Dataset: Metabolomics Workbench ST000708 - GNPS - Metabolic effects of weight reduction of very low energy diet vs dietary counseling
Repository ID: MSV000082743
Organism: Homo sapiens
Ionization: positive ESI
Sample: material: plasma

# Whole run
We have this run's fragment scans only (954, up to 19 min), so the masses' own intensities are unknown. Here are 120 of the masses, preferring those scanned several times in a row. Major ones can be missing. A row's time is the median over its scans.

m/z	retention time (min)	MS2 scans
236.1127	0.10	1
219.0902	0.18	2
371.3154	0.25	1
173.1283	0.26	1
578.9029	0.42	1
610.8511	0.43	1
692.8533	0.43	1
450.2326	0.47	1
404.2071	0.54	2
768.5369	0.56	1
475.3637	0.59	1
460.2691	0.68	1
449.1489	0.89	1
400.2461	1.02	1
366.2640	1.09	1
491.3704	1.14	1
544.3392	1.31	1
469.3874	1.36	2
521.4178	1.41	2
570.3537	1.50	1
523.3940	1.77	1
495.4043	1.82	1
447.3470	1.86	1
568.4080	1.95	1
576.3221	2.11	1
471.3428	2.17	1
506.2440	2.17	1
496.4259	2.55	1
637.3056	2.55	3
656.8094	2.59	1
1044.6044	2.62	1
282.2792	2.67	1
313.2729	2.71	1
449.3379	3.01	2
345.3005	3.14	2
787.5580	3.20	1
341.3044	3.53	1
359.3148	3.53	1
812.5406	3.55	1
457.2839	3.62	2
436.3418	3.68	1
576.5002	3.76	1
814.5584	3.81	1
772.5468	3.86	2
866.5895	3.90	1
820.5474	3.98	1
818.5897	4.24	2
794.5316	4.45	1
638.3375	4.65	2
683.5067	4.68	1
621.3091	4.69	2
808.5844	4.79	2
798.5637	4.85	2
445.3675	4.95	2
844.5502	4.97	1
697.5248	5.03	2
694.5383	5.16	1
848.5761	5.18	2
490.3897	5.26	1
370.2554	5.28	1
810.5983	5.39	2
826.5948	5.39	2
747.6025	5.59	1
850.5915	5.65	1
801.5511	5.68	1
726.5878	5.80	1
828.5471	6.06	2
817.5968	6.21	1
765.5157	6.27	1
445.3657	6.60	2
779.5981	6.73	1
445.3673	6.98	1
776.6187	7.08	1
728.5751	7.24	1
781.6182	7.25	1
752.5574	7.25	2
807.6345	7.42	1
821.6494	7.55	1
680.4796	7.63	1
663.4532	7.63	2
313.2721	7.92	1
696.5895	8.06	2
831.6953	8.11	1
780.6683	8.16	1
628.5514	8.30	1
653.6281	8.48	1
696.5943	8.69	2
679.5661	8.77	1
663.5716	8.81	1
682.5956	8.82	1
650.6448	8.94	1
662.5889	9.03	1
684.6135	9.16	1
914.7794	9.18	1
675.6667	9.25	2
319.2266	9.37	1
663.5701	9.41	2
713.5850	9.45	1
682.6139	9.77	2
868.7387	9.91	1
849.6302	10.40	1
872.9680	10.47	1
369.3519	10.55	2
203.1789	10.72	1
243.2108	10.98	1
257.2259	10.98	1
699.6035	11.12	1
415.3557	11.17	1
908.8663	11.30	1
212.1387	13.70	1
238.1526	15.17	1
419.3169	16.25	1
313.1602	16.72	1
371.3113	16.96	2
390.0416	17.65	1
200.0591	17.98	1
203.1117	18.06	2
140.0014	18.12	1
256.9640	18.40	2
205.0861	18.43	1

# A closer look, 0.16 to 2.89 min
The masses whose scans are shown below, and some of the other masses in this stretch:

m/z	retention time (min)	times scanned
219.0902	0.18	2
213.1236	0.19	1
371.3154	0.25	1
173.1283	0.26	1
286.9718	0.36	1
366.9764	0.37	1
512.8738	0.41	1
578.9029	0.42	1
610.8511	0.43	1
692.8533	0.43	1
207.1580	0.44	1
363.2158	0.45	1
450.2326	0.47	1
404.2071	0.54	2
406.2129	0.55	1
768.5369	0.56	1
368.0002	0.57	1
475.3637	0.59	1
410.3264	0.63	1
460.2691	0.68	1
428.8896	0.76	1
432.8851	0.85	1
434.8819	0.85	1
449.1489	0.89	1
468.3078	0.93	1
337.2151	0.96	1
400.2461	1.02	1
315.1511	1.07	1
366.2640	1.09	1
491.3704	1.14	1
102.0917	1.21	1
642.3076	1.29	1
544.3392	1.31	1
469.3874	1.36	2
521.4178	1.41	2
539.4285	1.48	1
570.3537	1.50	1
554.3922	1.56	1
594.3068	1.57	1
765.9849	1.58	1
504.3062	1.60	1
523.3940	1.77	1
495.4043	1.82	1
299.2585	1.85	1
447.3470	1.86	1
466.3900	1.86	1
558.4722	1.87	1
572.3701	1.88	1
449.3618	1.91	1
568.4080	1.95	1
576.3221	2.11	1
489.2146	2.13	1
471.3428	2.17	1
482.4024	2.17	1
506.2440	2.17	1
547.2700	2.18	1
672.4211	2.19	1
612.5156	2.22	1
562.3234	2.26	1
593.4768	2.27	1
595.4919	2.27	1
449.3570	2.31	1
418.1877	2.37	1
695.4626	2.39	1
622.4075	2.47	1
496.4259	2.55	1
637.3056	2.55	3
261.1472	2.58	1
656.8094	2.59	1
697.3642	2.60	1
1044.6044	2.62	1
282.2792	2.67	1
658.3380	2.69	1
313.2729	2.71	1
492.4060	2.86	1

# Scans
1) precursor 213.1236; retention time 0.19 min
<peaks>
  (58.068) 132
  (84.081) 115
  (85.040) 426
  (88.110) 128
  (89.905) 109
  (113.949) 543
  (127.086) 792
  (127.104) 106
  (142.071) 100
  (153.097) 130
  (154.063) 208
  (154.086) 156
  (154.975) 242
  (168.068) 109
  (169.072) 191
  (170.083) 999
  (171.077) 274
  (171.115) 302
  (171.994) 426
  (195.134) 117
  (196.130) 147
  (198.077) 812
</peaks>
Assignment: Likely formula C10H16N2O3 ([M+H]+, ion C10H17N2O3+).

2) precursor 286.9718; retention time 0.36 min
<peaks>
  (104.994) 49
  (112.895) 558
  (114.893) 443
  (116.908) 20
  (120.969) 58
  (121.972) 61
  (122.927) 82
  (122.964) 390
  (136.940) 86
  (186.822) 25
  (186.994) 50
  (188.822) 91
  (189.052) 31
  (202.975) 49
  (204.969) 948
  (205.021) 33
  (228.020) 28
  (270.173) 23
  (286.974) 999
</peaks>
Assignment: Likely inorganic or metal-containing ion.

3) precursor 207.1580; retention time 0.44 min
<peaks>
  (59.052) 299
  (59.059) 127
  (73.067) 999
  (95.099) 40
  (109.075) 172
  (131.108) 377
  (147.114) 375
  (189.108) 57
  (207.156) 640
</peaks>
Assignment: Tentative composition C10H23O4+. A better scan would help confirm this.

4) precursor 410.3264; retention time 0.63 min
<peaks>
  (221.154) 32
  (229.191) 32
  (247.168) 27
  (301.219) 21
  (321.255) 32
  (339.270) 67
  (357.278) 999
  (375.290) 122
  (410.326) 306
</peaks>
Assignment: ChenoDeoxyCholic acid, CC(CCC(=O)O)C1CCC2C3C(O)CC4CC(O)CCC4(C)C3CCC12C or a close isomer (C24H40O4, [M+NH4]+).
Assigned peaks: 339.270: C24H35O+; 357.278: C24H37O2+ (2 H2O + NH3 lost); 375.290: C24H39O3+ (H2O + NH3 lost); 410.326: precursor

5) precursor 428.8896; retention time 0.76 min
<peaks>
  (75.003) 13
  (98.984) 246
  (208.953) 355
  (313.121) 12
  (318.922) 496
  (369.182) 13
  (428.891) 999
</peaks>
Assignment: Likely formula C9H15Cl6O4P ([M+H]+, ion C9H16Cl6O4P+). Class: Organic phosphoric acids and derivatives.
Assigned peaks: 208.953: C3H8Cl2O4P+; 428.891: precursor
Structure candidates for C9H15Cl6O4P [M+H]+, most likely first: Tris(1,3-dichloro-2-propyl) phosphate, O=P(OC(CCl)CCl)(OC(CCl)CCl)OC(CCl)CCl, p=0.11; something else, p=0.89

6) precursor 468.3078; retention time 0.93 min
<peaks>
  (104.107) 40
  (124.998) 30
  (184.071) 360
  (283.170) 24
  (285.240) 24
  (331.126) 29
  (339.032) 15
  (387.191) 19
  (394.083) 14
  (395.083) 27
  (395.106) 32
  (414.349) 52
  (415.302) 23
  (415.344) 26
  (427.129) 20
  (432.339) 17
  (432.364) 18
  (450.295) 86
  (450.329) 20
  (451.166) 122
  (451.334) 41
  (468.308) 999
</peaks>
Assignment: Ion formula C22H47NO7P+; adduct and structure open. A better scan would help confirm this.

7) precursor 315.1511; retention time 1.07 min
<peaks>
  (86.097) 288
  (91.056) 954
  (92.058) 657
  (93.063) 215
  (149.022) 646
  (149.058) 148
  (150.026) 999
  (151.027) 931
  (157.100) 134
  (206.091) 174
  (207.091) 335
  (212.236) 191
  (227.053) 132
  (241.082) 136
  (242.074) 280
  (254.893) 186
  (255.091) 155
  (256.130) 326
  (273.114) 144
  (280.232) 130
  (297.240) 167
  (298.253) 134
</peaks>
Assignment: By mass alone: 157.100 C12H13+, 86.097 C5H12N+.

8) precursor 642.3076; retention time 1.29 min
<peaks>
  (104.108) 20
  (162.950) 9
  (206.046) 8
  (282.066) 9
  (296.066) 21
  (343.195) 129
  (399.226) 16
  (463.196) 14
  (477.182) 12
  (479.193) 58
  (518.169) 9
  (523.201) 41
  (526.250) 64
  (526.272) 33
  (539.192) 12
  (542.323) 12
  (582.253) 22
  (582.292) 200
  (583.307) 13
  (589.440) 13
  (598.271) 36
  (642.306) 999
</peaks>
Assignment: Tentative composition C38H44NO8+. Another ion of the same compound would help confirm this.
Assigned peaks: 104.108: C5H14NO+; 296.066: C17H12O5+•; 343.195: C24H25NO+•; 479.193: C27H29NO7+•; 523.201: C32H29NO6+•; 526.250: C37H34O3+•; 526.272: C37H36NO2+; 542.323: C35H44NO4+ (C3O4 lost); 583.307: C37H43O6+ (CHNO2 lost); 642.306: precursor

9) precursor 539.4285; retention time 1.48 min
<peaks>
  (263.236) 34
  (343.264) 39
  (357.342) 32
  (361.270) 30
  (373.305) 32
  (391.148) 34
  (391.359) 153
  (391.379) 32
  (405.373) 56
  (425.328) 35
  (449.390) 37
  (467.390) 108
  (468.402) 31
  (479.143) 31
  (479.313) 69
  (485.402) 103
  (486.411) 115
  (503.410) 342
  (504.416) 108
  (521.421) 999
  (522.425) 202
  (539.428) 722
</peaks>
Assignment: Likely formula C32H58O6 ([M+H]+, ion C32H59O6+).
Assigned peaks: 391.359: C26H47O2+ (C6H12O4 lost); 405.373: C27H49O2+ (C5H10O4 lost); 467.390: C32H51O2+; 503.410: C32H55O4+ (2 H2O lost); 504.416: C32H56O4+•; 521.421: C32H57O5+ (H2O lost); 539.428: precursor
Structure candidates for C32H58O6 [M+H]+, most likely first: 13,20-dioxodotriacontanedioic acid, O=C(O)CCCCCCCCCCCC(=O)CCCCCCC(=O)CCCCCCCCCCCC(=O)O, p=0.11; something else, p=0.89

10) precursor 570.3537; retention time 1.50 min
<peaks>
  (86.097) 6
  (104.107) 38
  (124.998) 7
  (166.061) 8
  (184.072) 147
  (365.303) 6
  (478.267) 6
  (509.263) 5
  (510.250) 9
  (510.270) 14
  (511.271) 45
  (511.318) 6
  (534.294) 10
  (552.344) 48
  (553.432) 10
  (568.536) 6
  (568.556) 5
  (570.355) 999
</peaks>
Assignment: LPC 22:5, C30H52NO7P, [M+H]+; lysophosphatidylcholine by its class-specific fragments.
Assigned peaks: 86.097: C5H12N+; 104.107: C5H14NO+; 184.072: C5H15NO4P+; 365.303: C23H41O3+; 511.318: C28H48O6P+ (C2H5NO lost); 552.344: C30H51NO6P+ (H2O lost); 570.355: precursor

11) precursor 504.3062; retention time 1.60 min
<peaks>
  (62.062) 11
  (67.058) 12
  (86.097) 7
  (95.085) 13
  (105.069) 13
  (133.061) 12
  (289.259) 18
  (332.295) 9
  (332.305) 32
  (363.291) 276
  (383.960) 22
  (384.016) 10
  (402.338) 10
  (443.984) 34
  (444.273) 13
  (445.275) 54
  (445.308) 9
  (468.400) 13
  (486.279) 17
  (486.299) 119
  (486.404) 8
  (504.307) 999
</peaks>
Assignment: LPE 20:3, C25H46NO7P, [M+H]+; lysophosphatidylethanolamine by its class-specific fragments.
Assigned peaks: 95.085: C7H11+; 105.069: C8H9+; 363.291: C23H39O3+ (C2H8NO4P lost); 486.299: C25H45NO6P+ (H2O lost); 504.307: precursor

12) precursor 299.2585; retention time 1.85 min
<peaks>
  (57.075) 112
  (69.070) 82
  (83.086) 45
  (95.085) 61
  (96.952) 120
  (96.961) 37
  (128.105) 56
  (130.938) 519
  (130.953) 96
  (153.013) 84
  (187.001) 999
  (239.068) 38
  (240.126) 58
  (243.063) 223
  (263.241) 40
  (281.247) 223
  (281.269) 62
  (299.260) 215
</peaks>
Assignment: Tentative composition C18H35O3+. This spectrum alone may not be enough to confirm it. Much of the strong signal is not assigned to this ion.

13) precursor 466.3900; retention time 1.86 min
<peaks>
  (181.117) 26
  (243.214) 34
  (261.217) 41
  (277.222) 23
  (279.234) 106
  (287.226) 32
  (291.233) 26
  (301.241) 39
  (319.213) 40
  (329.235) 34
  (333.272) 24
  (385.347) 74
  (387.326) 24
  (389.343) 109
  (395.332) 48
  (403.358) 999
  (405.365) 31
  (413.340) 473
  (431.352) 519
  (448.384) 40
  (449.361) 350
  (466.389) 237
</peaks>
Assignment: Ion formula C28H52NO4+; adduct and structure open.
Assigned peaks: 385.347: C27H45O+; 389.343: C26H45O2+ (C2H7NO2 lost); 395.332: C28H43O+; 403.358: C27H47O2+ (CH5NO2 lost); 413.340: C28H45O2+ (2 H2O + NH3 lost); 431.352: C28H47O3+ (H2O + NH3 lost); 449.361: C28H49O4+ (NH3 lost); 466.389: precursor

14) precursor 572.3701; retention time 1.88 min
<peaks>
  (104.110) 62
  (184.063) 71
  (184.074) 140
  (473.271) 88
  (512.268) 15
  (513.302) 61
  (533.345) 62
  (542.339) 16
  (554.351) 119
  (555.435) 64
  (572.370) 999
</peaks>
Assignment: Probably LPC 22:4, C30H54NO7P, as [M+H]+.

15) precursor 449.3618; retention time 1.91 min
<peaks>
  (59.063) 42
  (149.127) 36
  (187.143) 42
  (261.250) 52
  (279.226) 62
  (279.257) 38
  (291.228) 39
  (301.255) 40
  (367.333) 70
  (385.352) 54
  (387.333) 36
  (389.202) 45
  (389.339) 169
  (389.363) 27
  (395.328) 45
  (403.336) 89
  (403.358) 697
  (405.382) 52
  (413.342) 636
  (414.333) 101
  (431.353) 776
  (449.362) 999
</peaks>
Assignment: Ion formula C28H49O4+; adduct and structure open. Another ion of the same compound would help confirm this.
Assigned peaks: 389.339: C26H45O2+ (C2H4O2 lost); 395.328: C28H43O+ (3 H2O lost); 403.358: C27H47O2+ (CH2O2 lost); 413.342: C28H45O2+ (2 H2O lost); 431.353: C28H47O3+ (H2O lost); 449.362: precursor

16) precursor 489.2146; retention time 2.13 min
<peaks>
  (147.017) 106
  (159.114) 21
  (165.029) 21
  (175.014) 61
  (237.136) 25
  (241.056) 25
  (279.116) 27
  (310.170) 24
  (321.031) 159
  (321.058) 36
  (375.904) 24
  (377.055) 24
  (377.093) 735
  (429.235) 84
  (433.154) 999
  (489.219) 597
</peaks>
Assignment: Tentative composition C23H39O7P2+. Another ion of the same compound would help confirm this.
Assigned peaks: 321.031: C11H15O7P2+ (C12H24 lost); 377.093: C15H23O7P2+ (C8H16 lost); 433.154: C19H31O7P2+ (C4H8 lost); 489.219: precursor

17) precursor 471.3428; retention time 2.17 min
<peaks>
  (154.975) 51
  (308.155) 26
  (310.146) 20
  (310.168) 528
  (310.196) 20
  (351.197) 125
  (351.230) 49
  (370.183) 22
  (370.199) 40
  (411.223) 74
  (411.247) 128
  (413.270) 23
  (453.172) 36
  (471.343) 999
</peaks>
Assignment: Tentative composition C28H48NaO4+. Another ion of the same compound would help confirm this.

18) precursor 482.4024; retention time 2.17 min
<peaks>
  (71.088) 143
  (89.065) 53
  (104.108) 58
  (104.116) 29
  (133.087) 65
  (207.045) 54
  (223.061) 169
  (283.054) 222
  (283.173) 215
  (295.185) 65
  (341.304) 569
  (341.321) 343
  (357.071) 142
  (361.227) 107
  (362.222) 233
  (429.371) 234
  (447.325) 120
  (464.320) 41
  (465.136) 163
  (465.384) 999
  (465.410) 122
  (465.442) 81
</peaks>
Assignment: Tentative composition C25H56NO7+. A better scan would help confirm this.

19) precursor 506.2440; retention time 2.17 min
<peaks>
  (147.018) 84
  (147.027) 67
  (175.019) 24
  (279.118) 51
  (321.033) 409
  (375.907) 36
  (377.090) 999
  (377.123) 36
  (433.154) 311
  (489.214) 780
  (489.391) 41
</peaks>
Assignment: Likely formula C23H38O7P2 ([M+NH4]+, ion C23H42NO7P2+).
Assigned peaks: 377.090: C15H23O7P2+ (C8H19N lost); 433.154: C19H31O7P2+ (C4H11N lost); 489.214: C23H39O7P2+ (NH3 lost)
Structure candidates for C23H38O7P2 [M+NH4]+, most likely first: CC(C)(C)c1cc(C(C)(C)C)c(OP2OCC3(CO2)COP(=O)(O)OC3)c(C(C)(C)C)c1 (in silico), p=0.18; something else, p=0.82

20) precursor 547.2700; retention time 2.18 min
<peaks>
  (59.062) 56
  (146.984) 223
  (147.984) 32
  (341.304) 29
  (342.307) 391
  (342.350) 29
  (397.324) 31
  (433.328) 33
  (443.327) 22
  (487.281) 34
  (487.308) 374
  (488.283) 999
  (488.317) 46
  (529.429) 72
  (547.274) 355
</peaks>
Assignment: Tentative composition C25H45N2O7P2+. Another ion of the same compound would help confirm this.

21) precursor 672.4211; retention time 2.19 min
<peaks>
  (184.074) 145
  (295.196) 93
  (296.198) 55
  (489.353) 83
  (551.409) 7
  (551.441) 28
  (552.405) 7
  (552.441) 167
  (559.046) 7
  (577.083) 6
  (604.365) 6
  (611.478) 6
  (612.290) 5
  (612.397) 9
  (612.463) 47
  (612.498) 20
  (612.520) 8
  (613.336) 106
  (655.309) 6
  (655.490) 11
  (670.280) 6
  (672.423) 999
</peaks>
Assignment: Tentatively the lipid PC 25:1;O (C33H64NO9P, [M+Na]+).
Assigned peaks: 489.353: C28H50NaO5+ (C5H14NO4P lost); 551.409: C29H60O7P+ (C4H4NNaO2 lost); 551.441: C30H64O6P+ (C3NNaO3 lost); 552.405: C28H59NO7P+ (C5H5NaO2 lost); 552.441: C29H63NO6P+ (C4HNaO3 lost); 612.397: C31H60NNaO7P+ (C2H4O2 lost); 672.423: precursor

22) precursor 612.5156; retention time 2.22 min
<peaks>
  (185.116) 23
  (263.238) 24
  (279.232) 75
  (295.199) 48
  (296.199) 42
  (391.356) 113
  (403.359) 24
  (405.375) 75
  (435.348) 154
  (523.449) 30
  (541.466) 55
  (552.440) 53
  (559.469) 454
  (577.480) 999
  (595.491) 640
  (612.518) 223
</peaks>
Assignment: Likely formula C36H66O6 ([M+NH4]+, ion C36H70NO6+).
Assigned peaks: 279.232: C18H31O2+; 391.356: C26H47O2+; 405.375: C27H49O2+; 559.469: C36H63O4+ (2 H2O + NH3 lost); 577.480: C36H65O5+ (H2O + NH3 lost); 595.491: C36H67O6+ (NH3 lost); 612.518: precursor

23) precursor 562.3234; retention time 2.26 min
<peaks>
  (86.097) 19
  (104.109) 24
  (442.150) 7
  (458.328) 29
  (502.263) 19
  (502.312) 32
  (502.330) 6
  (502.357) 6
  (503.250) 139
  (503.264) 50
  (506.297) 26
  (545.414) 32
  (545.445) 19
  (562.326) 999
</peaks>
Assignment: Losses from the precursor: C3H9N to 503.250. By mass alone: 86.097 C5H12N+.

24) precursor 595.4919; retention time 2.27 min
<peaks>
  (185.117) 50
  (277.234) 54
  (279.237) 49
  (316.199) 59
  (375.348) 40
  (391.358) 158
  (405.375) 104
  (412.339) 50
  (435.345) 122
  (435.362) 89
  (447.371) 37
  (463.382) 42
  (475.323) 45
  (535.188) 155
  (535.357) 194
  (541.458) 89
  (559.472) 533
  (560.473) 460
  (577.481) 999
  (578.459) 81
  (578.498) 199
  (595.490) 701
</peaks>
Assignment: Elutes with scan 22, and the two masses fit one molecule, C36H66O6, as [M+NH4]+ there and [M+H]+ here. So this ion is probably C36H67O6+.
Assigned peaks: 185.117: C10H17O3+; 391.358: C26H47O2+; 435.345: C27H47O4+ (C9H20O2 lost); 541.458: C36H61O3+ (3 H2O lost); 559.472: C36H63O4+ (2 H2O lost); 577.481: C36H65O5+ (H2O lost); 595.490: precursor

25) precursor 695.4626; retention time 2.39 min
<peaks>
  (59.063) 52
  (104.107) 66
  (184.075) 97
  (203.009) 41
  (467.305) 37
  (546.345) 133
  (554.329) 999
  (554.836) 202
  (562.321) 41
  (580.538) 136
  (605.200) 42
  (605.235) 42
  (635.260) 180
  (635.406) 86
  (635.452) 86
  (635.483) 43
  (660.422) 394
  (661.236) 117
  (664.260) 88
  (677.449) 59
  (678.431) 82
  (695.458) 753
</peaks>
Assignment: Tentative composition C37H69NaO8P+. This spectrum alone may not be enough to confirm it.

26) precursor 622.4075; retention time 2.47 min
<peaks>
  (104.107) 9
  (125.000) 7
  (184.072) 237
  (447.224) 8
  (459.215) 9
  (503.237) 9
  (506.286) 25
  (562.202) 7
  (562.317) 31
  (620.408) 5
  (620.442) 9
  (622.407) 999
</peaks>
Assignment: Likely formula C31H60NO9P ([M+H]+, ion C31H61NO9P+).
Assigned peaks: 184.072: C5H15NO4P+; 506.286: C24H45NO8P+ (C7H16O lost); 622.407: precursor

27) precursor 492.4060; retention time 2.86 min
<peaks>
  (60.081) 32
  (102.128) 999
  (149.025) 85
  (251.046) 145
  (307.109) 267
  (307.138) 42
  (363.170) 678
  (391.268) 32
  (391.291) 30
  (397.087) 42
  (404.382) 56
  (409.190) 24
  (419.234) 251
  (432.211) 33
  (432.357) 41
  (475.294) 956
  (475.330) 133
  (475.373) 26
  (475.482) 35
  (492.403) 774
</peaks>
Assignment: Tentative composition C30H54NO4+. This spectrum alone may not be enough to confirm it.

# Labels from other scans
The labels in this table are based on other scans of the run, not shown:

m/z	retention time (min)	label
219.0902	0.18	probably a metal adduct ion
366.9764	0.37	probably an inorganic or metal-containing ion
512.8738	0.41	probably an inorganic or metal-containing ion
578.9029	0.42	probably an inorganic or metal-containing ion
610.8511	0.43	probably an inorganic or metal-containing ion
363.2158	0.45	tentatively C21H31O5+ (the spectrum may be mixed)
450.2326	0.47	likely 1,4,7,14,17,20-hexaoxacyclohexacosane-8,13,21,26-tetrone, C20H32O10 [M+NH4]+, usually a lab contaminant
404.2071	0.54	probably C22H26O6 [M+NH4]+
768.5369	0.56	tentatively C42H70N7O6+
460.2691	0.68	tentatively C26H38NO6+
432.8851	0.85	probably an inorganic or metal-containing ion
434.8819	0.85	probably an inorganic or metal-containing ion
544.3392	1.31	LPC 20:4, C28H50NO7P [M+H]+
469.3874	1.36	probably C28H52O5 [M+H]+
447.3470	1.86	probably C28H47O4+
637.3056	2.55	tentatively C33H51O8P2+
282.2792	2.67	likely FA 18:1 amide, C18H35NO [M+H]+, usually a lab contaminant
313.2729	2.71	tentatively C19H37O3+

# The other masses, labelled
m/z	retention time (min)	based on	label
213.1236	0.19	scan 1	probably C10H16N2O3 [M+H]+
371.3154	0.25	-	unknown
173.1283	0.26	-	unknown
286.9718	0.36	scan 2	probably an inorganic or metal-containing ion
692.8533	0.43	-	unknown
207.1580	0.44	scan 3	tentatively C10H23O4+
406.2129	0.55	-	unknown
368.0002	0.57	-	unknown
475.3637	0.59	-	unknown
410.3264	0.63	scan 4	ChenoDeoxyCholic acid or an isomer, C24H40O4 [M+NH4]+
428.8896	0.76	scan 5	probably C9H15Cl6O4P [M+H]+
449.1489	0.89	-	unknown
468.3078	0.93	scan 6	probably C22H47NO7P+
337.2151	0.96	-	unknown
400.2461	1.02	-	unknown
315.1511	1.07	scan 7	unknown
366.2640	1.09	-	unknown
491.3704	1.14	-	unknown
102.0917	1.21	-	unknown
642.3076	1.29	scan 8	tentatively C38H44NO8+
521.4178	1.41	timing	probably [M+H-H2O]+ of the molecule that gives 539.4285 (C32H58O6)
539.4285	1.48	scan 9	probably C32H58O6 [M+H]+
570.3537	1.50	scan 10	LPC 22:5, C30H52NO7P [M+H]+
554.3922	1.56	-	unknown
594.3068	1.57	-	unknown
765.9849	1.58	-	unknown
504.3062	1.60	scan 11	LPE 20:3, C25H46NO7P [M+H]+
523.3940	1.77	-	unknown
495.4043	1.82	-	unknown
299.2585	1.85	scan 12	tentatively C18H35O3+ (the spectrum may be mixed)
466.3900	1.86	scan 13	C28H52NO4+
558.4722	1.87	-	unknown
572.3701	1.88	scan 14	likely LPC 22:4, C30H54NO7P [M+H]+
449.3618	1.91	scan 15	probably C28H49O4+
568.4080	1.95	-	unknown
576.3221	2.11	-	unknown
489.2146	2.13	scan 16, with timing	probably [M+H]+ of the molecule that gives 506.2440 (C23H38O7P2)
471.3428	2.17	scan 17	tentatively C28H48NaO4+
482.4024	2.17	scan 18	tentatively C25H56NO7+
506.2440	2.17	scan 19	probably C23H38O7P2 [M+NH4]+
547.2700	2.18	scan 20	tentatively C25H45N2O7P2+
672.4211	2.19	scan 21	tentatively PC 25:1;O, C33H64NO9P [M+Na]+
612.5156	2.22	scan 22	probably C36H66O6 [M+NH4]+
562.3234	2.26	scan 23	unknown
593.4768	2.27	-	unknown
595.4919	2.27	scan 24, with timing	probably [M+H]+ of the molecule that gives 612.5156 (C36H66O6)
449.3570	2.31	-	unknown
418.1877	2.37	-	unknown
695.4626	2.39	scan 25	tentatively C37H69NaO8P+
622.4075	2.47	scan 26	probably C31H60NO9P [M+H]+
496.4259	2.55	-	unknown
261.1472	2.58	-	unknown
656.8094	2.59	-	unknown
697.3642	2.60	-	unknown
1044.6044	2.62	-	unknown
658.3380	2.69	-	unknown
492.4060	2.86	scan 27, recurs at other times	tentatively C30H54NO4+ (perhaps background, or a peak's tail)

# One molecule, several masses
- At 1.48 min, 2 masses probably come from one molecule, C32H58O6: 539.4285 [M+H]+ and 521.4178 [M+H-H2O]+.
- At 2.17 min, 2 masses probably come from one molecule, C23H38O7P2: 506.2440 [M+NH4]+ and 489.2146 [M+H]+.
- At 2.22 min, 2 masses probably come from one molecule, C36H66O6: 612.5156 [M+NH4]+ and 595.4919 [M+H]+.